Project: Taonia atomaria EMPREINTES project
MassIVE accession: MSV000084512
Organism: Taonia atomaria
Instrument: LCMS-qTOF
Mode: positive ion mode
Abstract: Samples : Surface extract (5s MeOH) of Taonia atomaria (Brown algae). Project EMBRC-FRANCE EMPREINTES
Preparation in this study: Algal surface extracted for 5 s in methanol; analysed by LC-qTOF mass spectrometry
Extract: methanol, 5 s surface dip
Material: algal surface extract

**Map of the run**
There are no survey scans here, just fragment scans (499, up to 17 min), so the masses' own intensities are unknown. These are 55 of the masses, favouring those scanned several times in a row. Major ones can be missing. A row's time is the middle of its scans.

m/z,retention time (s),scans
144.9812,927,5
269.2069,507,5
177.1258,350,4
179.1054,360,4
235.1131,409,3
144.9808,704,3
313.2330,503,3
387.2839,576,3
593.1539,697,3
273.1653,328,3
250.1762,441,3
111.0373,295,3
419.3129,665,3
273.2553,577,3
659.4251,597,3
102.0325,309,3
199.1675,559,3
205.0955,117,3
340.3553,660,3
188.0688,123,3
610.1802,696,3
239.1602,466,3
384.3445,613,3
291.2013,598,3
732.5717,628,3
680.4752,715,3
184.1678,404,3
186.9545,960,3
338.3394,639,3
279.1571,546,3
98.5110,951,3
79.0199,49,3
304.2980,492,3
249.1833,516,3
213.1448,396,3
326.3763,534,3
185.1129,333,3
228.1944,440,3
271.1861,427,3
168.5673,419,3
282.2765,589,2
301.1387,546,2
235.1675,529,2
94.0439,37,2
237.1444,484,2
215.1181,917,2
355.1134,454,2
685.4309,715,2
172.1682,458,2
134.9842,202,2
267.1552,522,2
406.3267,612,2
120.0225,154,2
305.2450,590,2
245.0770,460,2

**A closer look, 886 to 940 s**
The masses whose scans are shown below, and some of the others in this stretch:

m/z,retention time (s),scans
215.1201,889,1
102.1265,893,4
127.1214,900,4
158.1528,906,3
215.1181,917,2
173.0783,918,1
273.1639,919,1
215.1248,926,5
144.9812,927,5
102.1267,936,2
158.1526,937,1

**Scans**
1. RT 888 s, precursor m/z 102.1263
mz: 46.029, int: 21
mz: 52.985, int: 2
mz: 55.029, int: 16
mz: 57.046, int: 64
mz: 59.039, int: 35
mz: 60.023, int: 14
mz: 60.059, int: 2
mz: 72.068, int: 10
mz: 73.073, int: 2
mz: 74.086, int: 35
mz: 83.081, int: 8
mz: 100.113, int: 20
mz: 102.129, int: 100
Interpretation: Ion formula probably C6H16N+. A better scan would help confirm this. Much of the strong signal is not assigned to this ion.

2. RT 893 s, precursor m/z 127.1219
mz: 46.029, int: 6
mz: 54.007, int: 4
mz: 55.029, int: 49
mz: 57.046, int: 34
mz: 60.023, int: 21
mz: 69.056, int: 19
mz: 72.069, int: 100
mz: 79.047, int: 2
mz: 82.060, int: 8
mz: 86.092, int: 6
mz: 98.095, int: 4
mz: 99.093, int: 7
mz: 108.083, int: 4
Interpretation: C7H15N2+; most likely C7H14N2 as [M+H]+. No structure assigned.
Peak assignments: 55.029 = C2H3N2+ (loss of C5H12) | 98.095 = C6H12N+ (loss of CH3N) | 99.093 = C5H11N2+ (loss of C2H4)

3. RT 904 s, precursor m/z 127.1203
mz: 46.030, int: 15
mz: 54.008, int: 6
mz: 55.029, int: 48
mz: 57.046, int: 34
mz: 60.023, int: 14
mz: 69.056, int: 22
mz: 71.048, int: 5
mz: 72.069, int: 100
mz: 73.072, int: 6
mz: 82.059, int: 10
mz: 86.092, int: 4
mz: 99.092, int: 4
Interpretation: C7H15N2+; most likely C7H14N2 as [M+H]+. No structure assigned.
Peak assignments: 55.029 = C2H3N2+ (loss of C5H12) | 99.092 = C5H11N2+ (loss of C2H4)

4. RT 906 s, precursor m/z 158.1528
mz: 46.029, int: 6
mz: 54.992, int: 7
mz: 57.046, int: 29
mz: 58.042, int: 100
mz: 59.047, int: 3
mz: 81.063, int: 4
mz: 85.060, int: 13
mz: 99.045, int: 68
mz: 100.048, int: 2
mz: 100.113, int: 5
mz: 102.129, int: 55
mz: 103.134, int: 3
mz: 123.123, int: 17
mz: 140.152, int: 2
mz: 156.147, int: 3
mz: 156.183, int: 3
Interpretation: Ion formula probably C9H20NO+.

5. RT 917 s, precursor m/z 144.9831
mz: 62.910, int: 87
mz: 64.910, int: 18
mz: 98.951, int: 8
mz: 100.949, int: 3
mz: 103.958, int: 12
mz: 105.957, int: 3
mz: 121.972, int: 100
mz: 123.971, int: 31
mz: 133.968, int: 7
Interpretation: Likely inorganic or metal-containing ion.

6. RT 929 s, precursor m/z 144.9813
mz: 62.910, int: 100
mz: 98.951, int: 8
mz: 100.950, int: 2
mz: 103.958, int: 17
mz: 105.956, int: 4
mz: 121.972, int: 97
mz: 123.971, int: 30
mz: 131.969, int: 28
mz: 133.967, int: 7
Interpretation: Likely inorganic or metal-containing ion.

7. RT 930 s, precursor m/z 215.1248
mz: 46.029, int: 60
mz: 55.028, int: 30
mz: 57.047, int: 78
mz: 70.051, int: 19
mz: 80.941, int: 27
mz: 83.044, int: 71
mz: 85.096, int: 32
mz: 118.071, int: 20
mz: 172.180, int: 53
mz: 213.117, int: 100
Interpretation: Small ions: 55.028 C2H3N2+.

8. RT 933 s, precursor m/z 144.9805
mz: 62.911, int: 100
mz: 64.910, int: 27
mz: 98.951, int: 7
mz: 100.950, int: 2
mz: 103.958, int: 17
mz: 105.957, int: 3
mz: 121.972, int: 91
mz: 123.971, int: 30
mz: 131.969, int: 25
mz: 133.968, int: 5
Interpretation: Likely inorganic or metal-containing ion.

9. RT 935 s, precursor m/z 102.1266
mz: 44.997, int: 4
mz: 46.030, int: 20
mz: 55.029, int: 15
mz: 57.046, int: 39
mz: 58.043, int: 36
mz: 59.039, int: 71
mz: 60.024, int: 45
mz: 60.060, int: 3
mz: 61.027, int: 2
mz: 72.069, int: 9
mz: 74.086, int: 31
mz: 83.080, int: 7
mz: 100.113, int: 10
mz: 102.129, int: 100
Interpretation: Unknown.

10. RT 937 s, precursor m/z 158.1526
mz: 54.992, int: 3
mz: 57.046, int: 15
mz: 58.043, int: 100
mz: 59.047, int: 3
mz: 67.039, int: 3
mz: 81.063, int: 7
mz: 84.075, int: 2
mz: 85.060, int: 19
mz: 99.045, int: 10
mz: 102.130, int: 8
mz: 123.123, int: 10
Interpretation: Ion formula probably C9H20NO+.

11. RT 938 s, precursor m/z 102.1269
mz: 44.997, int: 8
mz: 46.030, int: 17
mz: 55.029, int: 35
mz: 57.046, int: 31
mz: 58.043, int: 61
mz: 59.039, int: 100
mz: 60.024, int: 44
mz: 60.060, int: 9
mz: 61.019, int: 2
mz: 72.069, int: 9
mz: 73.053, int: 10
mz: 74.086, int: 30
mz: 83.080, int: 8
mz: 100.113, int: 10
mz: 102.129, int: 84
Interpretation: Small ions: 100.113 C6H14N+.

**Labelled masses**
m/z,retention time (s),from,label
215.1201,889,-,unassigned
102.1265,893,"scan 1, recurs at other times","tentatively C6H16N+ (the spectrum may be mixed) (perhaps background, or a peak's tail)"
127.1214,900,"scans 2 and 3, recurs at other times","probably C7H14N2 [M+H]+ (perhaps background, or a peak's tail)"
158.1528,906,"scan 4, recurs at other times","tentatively C9H20NO+ (perhaps background, or a peak's tail)"
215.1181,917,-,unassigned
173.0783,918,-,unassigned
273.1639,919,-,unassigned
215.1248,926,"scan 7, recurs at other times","unassigned (perhaps background, or a peak's tail)"
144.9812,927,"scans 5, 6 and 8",probably an inorganic or metal-containing ion
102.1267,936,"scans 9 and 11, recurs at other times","unassigned (perhaps background, or a peak's tail)"
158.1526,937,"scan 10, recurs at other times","tentatively C9H20NO+ (perhaps background, or a peak's tail)"